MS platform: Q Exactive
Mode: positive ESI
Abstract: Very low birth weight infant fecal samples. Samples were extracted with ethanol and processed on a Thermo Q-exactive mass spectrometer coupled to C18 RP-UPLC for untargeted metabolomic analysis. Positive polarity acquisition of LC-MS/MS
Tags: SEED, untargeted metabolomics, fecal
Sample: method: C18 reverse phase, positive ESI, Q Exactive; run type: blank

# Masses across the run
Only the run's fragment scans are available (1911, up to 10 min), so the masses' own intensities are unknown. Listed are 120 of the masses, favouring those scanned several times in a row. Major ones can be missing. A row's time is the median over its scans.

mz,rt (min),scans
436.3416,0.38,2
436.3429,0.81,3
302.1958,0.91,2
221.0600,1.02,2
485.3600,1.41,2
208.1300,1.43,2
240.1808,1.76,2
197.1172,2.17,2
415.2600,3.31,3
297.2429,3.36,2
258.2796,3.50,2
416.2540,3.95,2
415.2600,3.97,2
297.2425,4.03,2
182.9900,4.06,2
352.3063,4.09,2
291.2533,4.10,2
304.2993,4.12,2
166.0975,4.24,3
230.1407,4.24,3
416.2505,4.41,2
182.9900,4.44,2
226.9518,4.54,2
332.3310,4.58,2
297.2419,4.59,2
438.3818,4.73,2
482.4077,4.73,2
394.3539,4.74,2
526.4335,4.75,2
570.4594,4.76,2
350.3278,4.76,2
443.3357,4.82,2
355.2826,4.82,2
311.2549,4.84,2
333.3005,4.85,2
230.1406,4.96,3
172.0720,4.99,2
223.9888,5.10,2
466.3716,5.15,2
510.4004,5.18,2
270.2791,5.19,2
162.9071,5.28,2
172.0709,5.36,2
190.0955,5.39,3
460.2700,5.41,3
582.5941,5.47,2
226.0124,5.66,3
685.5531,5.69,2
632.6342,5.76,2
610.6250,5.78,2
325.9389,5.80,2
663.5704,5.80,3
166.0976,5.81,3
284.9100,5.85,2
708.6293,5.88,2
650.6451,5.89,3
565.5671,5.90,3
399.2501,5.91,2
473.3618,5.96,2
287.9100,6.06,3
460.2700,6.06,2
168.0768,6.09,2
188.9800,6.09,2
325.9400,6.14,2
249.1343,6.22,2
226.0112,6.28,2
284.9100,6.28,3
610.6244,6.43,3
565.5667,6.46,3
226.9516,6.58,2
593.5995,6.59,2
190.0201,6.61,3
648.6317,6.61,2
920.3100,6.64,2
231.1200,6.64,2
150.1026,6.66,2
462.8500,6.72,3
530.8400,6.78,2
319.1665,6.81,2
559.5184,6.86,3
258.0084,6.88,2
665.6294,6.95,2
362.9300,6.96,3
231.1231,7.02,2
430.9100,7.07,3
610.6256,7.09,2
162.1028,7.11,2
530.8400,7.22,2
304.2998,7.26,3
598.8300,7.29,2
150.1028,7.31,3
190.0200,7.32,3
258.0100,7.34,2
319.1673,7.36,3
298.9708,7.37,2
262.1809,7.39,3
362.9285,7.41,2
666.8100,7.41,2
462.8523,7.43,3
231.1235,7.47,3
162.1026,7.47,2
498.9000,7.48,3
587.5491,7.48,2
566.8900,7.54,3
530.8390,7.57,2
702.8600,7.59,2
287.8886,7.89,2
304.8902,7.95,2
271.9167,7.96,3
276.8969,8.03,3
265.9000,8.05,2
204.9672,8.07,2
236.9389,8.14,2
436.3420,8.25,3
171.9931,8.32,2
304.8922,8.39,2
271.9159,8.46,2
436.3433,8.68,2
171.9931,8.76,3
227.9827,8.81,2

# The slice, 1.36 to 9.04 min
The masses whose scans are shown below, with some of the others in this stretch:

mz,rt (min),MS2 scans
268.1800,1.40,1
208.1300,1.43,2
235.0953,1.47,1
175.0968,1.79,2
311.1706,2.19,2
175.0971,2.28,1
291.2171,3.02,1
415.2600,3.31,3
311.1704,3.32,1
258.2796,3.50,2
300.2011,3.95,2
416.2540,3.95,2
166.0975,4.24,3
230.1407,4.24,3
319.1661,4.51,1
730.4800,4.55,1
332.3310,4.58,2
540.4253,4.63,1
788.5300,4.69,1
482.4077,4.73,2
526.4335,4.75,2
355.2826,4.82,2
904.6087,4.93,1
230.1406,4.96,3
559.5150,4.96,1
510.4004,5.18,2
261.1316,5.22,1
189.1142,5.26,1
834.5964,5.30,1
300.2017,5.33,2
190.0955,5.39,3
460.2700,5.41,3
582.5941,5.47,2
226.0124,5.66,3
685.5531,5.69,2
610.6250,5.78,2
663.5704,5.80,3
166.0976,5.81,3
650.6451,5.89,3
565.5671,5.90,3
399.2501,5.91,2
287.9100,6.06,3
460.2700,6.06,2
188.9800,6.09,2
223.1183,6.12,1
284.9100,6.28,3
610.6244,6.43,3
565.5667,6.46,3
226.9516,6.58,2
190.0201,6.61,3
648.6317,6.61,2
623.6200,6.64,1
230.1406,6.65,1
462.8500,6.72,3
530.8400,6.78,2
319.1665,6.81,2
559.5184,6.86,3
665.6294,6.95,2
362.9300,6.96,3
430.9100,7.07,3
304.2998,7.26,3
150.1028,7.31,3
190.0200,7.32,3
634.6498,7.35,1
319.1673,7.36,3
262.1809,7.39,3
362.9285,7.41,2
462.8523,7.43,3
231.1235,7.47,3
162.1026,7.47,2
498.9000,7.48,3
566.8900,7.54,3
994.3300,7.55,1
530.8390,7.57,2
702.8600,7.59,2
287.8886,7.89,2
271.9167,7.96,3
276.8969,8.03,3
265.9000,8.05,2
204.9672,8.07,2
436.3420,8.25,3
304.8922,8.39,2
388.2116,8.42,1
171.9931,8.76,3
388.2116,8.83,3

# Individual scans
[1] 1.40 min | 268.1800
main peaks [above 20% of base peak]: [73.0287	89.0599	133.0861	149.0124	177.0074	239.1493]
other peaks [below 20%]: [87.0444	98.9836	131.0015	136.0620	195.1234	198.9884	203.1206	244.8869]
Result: Small ions: 89.0599 C4H9O2+. Commonly read as 89.0599 (polyethylene glycol unit), though other structures fit.

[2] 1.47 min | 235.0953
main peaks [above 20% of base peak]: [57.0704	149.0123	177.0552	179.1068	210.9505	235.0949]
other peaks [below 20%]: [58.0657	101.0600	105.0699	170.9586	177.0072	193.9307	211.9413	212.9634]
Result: Ion formula probably C11H16NaO4+. A better scan would help confirm this.

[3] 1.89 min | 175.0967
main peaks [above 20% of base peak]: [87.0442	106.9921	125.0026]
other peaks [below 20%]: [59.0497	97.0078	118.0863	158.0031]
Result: Fragment formulas: 87.0442 C4H7O2+, 59.0497 C3H7O+. C8H15O4+; most likely C8H14O4 as [M+H]+. No structure assigned. Some main peaks are unassigned, so the spectrum may be mixed.

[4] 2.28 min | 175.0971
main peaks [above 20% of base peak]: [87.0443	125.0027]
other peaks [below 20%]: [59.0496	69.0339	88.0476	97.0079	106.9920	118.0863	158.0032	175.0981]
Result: Fragment formulas: 87.0443 C4H7O2+, 59.0496 C3H7O+. C8H15O4+; most likely C8H14O4 as [M+H]+. No structure assigned. Estimated probability 0.81.
Candidates for C8H14O4 [M+H]+, with the chance of each: 0.33 Fructone, CCOC(=O)CC1(C)OCCO1; 0.67 none of these

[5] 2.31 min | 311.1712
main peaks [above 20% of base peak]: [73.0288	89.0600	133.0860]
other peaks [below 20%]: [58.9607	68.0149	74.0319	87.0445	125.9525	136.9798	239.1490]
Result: Assigned ions: 239.1490 C10H23O6+, 133.0860 C6H13O3+, 89.0600 C4H9O2+, 73.0288 C3H5O2+. Tentatively O=COCCOCCOCCOCCOCCOCCO or a related isomer (C13H26O8, [M+H]+). Estimated probability 0.52.
Candidates for C13H26O8 [M+H]+, with the chance of each: 0.41 O=COCCOCCOCCOCCOCCOCCO; 0.03 O=C(O)CCOCCOCCOCCOCCOCCO; 0.56 none of these

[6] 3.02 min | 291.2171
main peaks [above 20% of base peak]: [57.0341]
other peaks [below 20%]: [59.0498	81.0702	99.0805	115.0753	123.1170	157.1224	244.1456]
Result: Assigned ions: 59.0498 C3H7O+, 57.0341 C3H5O+. Tentatively C=CCOCC(C)OCC(C)OCC(C)OCC(C)O or a related isomer (C15H30O5, [M+H]+). Estimated probability 0.51.
Candidates for C15H30O5 [M+H]+, with the chance of each: 0.40 C=CCOCC(C)OCC(C)OCC(C)OCC(C)O; 0.18 2-[2-[2-(2-prop-2-enoxypropoxy)propoxy]propoxy]propan-1-ol, C=CCOC(C)COC(C)COC(C)COC(C)CO; 0.42 none of these

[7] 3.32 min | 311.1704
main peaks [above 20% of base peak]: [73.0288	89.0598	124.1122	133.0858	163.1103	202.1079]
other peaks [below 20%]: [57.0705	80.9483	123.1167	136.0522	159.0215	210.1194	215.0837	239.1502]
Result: Peaks explained: 133.0858 C6H13O3+, 89.0598 C4H9O2+, 73.0288 C3H5O2+. [M+H]+ of C13H26O8; best candidate, uncertain: O=COCCOCCOCCOCCOCCOCCO. Estimated probability 0.65.
Candidates for C13H26O8 [M+H]+, with the chance of each: 0.65 O=COCCOCCOCCOCCOCCOCCO; 0.35 none of these

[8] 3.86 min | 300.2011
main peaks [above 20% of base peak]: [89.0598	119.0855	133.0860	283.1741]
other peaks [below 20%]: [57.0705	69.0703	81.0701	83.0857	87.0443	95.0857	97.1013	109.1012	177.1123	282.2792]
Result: Precursor loses NH3 to 283.1741. [M+NH4]+ of C12H26O7; best candidate, uncertain: Hexaethylene glycol, OCCOCCOCCOCCOCCOCCO. A better scan would help confirm this. Estimated probability 0.65.
Candidates for C12H26O7 [M+NH4]+, with the chance of each: 0.65 Hexaethylene glycol, OCCOCCOCCOCCOCCOCCO; 0.35 none of these

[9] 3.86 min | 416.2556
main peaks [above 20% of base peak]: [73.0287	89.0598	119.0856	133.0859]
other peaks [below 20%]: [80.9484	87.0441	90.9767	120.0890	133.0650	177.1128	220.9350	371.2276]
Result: Small ions: 119.0856 C9H11+, 89.0598 C4H9O2+, 87.0441 C4H7O2+, 73.0287 C3H5O2+. Commonly read as 89.0598 (polyethylene glycol unit), though other structures fit. Formula candidates: C21H39NO5P+, score 0.22.

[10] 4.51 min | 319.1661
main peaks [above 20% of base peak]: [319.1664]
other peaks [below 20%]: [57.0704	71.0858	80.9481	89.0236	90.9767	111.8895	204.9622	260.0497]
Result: Small ions: 89.0236 C3H5O3+, 71.0858 C5H11+, 57.0704 C4H9+.

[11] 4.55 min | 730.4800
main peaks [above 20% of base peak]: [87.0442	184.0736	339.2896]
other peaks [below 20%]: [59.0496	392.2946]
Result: Small ions: 87.0442 C4H7O2+, 59.0496 C3H7O+.

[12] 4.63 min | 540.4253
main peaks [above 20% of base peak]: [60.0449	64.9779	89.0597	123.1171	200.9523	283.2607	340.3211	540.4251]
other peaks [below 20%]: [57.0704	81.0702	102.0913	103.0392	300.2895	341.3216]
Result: Peaks explained: 340.3211 C21H42NO2+, 123.1171 C9H15+, 103.0392 C4H7O3+, 60.0449 C2H6NO+. Ion formula probably C31H58NO6+. Estimated probability 0.73.

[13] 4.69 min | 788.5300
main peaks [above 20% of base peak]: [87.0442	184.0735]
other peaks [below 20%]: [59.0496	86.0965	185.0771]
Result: Small ions: 87.0442 C4H7O2+, 86.0965 C5H12N+.

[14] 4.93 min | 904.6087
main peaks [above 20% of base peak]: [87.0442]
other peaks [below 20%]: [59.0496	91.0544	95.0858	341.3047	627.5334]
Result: Small ions: 95.0858 C7H11+, 91.0544 C7H7+, 87.0442 C4H7O2+, 59.0496 C3H7O+.

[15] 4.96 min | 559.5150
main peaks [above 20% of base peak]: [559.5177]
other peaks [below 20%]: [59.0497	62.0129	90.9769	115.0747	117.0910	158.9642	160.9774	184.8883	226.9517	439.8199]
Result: Reads as inorganic or metal-containing ion. A better scan would help confirm this. Estimated probability 0.76.

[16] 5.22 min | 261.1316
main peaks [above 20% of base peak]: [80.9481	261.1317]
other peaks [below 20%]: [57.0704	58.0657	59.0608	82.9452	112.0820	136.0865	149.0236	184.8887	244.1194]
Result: Ion formula C10H22NaO6+; adduct and structure open. Another ion of the same compound would help confirm this.

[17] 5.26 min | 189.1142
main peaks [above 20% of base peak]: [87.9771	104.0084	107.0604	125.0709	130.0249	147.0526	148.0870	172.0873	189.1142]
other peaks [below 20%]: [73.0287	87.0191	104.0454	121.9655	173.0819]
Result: Precursor loses NH3 to 172.0873. Peaks explained: 148.0870 C8H10N3+, 107.0604 C6H7N2+. Ion formula probably C10H13N4+. Some main peaks are unassigned, so the spectrum may be mixed.

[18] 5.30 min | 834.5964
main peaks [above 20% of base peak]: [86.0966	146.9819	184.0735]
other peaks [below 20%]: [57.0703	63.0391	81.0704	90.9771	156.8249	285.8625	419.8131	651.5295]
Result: Assigned ions: 146.9819 C2H5NaO4P+, 86.0966 C5H12N+, 81.0704 C6H9+, 57.0703 C4H9+. Ion formula probably C46H86NNaO8P+. Estimated probability 0.63.

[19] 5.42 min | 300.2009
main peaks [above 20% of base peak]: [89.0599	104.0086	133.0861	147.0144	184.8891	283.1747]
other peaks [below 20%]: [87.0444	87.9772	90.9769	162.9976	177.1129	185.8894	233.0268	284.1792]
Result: Precursor loses NH3 to 283.1747. Fragment formulas: 133.0861 C6H13O3+, 89.0599 C4H9O2+. [M+NH4]+ of C12H26O7; probably Hexaethylene glycol, OCCOCCOCCOCCOCCOCCO or a near isomer. Estimated probability 0.87.
Candidates for C12H26O7 [M+NH4]+, with the chance of each: 0.47 Hexaethylene glycol, OCCOCCOCCOCCOCCOCCO; 0.53 none of these

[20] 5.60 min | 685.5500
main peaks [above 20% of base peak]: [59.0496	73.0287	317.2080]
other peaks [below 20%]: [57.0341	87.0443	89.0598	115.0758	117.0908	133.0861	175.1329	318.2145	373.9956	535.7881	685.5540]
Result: Ion formula probably C45H74NaO3+. Another ion of the same compound would help confirm this. Estimated probability 0.51.

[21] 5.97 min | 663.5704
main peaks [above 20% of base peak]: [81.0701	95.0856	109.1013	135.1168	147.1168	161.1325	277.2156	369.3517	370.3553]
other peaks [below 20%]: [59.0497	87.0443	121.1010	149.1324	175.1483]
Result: Fragments: 369.3517 C27H45+, 147.1168 C11H15+. Tentatively CCCc1oc(CCCCCCCCC(=O)OC2CCC3(C)C(=CCC4C3CCC3(C)C(C(C)CCCC(C)C)CCC43)C2)c(C)c1C or a related isomer (C45H74O3, [M+H]+). Estimated probability 0.52.

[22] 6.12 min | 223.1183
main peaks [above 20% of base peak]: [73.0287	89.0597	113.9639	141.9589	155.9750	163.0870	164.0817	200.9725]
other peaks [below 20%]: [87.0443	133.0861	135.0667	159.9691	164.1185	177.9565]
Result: Peaks explained: 133.0861 C6H13O3+, 89.0597 C4H9O2+, 87.0443 C4H7O2+, 73.0287 C3H5O2+. [M+H]+ of C9H18O6; best candidate, uncertain: 2-[2-[2-(2-hydroxyethoxy)ethoxy]ethoxy]ethyl formate, O=COCCOCCOCCOCCO. Some main peaks are unassigned, so the spectrum may be mixed.

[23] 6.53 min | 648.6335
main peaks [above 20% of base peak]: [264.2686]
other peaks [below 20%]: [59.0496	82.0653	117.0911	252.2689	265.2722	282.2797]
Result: Assigned product ions: 282.2797 C18H36NO+, 264.2686 C18H34N+, 252.2689 C17H34N+, 59.0496 C3H7O+. Tentatively the lipid Cer 42:2;O2 (C42H81NO3, [M+H]+). Estimated probability 0.59.

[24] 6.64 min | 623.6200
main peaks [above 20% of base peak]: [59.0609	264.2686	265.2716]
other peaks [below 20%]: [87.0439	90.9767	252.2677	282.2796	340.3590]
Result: Small ions: 87.0439 C4H7O2+, 59.0609 C2H7N2+.

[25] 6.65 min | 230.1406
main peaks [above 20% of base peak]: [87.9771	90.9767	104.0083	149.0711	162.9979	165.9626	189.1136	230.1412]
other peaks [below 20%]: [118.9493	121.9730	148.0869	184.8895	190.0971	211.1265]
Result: Ion formula probably C12H16N5+. The call may need more than this one scan. Some main peaks are unassigned, so the spectrum may be mixed.

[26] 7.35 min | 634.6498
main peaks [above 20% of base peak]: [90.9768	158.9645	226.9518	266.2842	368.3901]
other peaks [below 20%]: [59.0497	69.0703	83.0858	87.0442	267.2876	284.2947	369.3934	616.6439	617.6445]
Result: Assigned ions: 368.3901 C24H50NO+, 284.2947 C18H38NO+, 266.2842 C18H36N+. Ion formula C42H84NO2+; adduct and structure open. Some main peaks are unassigned, so the spectrum may be mixed.

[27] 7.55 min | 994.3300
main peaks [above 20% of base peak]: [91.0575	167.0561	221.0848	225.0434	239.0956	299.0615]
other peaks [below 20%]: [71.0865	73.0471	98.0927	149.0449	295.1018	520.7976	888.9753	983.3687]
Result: Reads as siloxane background ion. Estimated probability 0.95.

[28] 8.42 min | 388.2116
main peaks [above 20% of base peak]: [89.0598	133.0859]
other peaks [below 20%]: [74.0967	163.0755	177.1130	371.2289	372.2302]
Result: Ion formula probably C22H30NO5+. Estimated probability 0.64.

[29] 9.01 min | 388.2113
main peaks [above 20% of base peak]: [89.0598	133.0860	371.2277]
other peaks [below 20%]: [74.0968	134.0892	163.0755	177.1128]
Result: Peaks explained: 163.0755 C10H11O2+, 74.0968 C4H12N+. Ion formula probably C22H30NO5+. Estimated probability 0.64.

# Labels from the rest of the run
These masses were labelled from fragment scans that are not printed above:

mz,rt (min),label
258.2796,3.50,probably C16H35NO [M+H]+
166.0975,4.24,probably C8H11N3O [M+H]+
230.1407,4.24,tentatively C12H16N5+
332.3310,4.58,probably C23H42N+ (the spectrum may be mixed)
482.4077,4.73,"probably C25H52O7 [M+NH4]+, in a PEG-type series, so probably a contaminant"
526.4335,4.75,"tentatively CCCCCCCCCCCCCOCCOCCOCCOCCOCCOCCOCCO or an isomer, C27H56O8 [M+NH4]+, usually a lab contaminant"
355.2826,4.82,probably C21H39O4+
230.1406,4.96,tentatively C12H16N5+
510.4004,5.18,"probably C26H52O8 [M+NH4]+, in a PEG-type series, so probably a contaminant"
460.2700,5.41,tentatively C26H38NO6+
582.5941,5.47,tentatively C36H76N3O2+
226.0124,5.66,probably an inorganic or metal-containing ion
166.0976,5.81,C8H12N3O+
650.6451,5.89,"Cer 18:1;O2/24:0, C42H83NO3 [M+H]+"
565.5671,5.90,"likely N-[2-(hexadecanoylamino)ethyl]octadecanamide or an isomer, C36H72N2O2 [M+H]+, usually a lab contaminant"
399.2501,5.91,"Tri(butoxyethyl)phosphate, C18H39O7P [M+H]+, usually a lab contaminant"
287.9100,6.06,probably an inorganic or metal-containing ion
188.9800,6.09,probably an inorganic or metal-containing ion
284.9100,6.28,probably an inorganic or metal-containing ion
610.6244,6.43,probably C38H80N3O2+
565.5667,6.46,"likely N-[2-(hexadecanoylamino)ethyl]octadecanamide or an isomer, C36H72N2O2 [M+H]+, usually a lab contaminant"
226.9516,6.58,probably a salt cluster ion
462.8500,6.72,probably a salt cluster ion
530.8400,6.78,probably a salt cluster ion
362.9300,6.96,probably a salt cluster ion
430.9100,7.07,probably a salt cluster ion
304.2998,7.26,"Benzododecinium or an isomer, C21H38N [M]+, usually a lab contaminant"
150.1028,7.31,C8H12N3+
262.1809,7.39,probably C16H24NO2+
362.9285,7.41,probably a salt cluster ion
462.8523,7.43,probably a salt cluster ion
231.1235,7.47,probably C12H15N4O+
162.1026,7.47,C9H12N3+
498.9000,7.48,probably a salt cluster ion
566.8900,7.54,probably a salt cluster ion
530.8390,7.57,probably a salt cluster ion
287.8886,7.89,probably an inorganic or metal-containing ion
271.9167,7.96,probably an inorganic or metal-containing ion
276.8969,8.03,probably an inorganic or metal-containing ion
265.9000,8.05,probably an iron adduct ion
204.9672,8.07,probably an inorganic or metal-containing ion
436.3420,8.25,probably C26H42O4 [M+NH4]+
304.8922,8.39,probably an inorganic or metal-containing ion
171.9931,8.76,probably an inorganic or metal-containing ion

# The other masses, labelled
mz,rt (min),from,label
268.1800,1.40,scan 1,unlabelled
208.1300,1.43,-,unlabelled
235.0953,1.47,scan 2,tentatively C11H16NaO4+
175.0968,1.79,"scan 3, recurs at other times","probably C8H14O4 [M+H]+ (the spectrum may be mixed) (perhaps background, or a peak's tail)"
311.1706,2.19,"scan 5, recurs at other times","tentatively O=COCCOCCOCCOCCOCCOCCO or an isomer, C13H26O8 [M+H]+, usually a lab contaminant (perhaps background, or a peak's tail)"
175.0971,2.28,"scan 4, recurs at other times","probably C8H14O4 [M+H]+ (perhaps background, or a peak's tail)"
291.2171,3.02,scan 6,"tentatively C=CCOCC(C)OCC(C)OCC(C)OCC(C)O or an isomer, C15H30O5 [M+H]+, usually a lab contaminant"
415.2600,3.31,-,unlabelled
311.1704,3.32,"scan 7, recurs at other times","tentatively O=COCCOCCOCCOCCOCCOCCO, C13H26O8 [M+H]+, usually a lab contaminant (perhaps background, or a peak's tail)"
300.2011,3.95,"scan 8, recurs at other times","tentatively Hexaethylene glycol, C12H26O7 [M+NH4]+, usually a lab contaminant (perhaps background, or a peak's tail)"
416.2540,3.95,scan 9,unlabelled
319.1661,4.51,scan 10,unlabelled
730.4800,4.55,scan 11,unlabelled
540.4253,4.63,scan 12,tentatively C31H58NO6+
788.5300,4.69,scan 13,unlabelled
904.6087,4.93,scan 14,unlabelled
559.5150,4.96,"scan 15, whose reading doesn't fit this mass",unlabelled
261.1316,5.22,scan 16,probably C10H22NaO6+
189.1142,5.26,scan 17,tentatively C10H13N4+ (the spectrum may be mixed)
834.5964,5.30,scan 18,tentatively C46H86NNaO8P+
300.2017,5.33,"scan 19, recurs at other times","likely Hexaethylene glycol or an isomer, C12H26O7 [M+NH4]+, usually a lab contaminant (perhaps background, or a peak's tail)"
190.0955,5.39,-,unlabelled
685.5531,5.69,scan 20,tentatively C45H74NaO3+
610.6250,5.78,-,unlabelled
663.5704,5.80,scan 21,"tentatively CCCc1oc(CCCCCCCCC(=O)OC2CCC3(C)C(=CCC4C3CCC3(C)C(C(C)CCCC(C)C)CCC43)C2)c(C)c1C or an isomer, C45H74O3 [M+H]+"
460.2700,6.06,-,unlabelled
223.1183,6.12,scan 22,"tentatively 2-[2-[2-(2-hydroxyethoxy)ethoxy]ethoxy]ethyl formate, C9H18O6 [M+H]+ (the spectrum may be mixed), usually a lab contaminant"
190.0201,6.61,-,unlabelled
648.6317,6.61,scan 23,"tentatively Cer 42:2;O2, C42H81NO3 [M+H]+"
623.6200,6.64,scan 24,unlabelled
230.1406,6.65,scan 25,tentatively C12H16N5+ (the spectrum may be mixed)
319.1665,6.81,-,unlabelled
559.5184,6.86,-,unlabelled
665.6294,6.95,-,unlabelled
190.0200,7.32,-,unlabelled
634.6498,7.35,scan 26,probably C42H84NO2+ (the spectrum may be mixed)
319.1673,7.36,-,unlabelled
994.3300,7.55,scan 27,probably a siloxane background ion
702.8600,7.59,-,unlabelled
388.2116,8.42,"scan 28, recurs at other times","tentatively C22H30NO5+ (perhaps background, or a peak's tail)"
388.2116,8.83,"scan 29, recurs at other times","tentatively C22H30NO5+ (perhaps background, or a peak's tail)"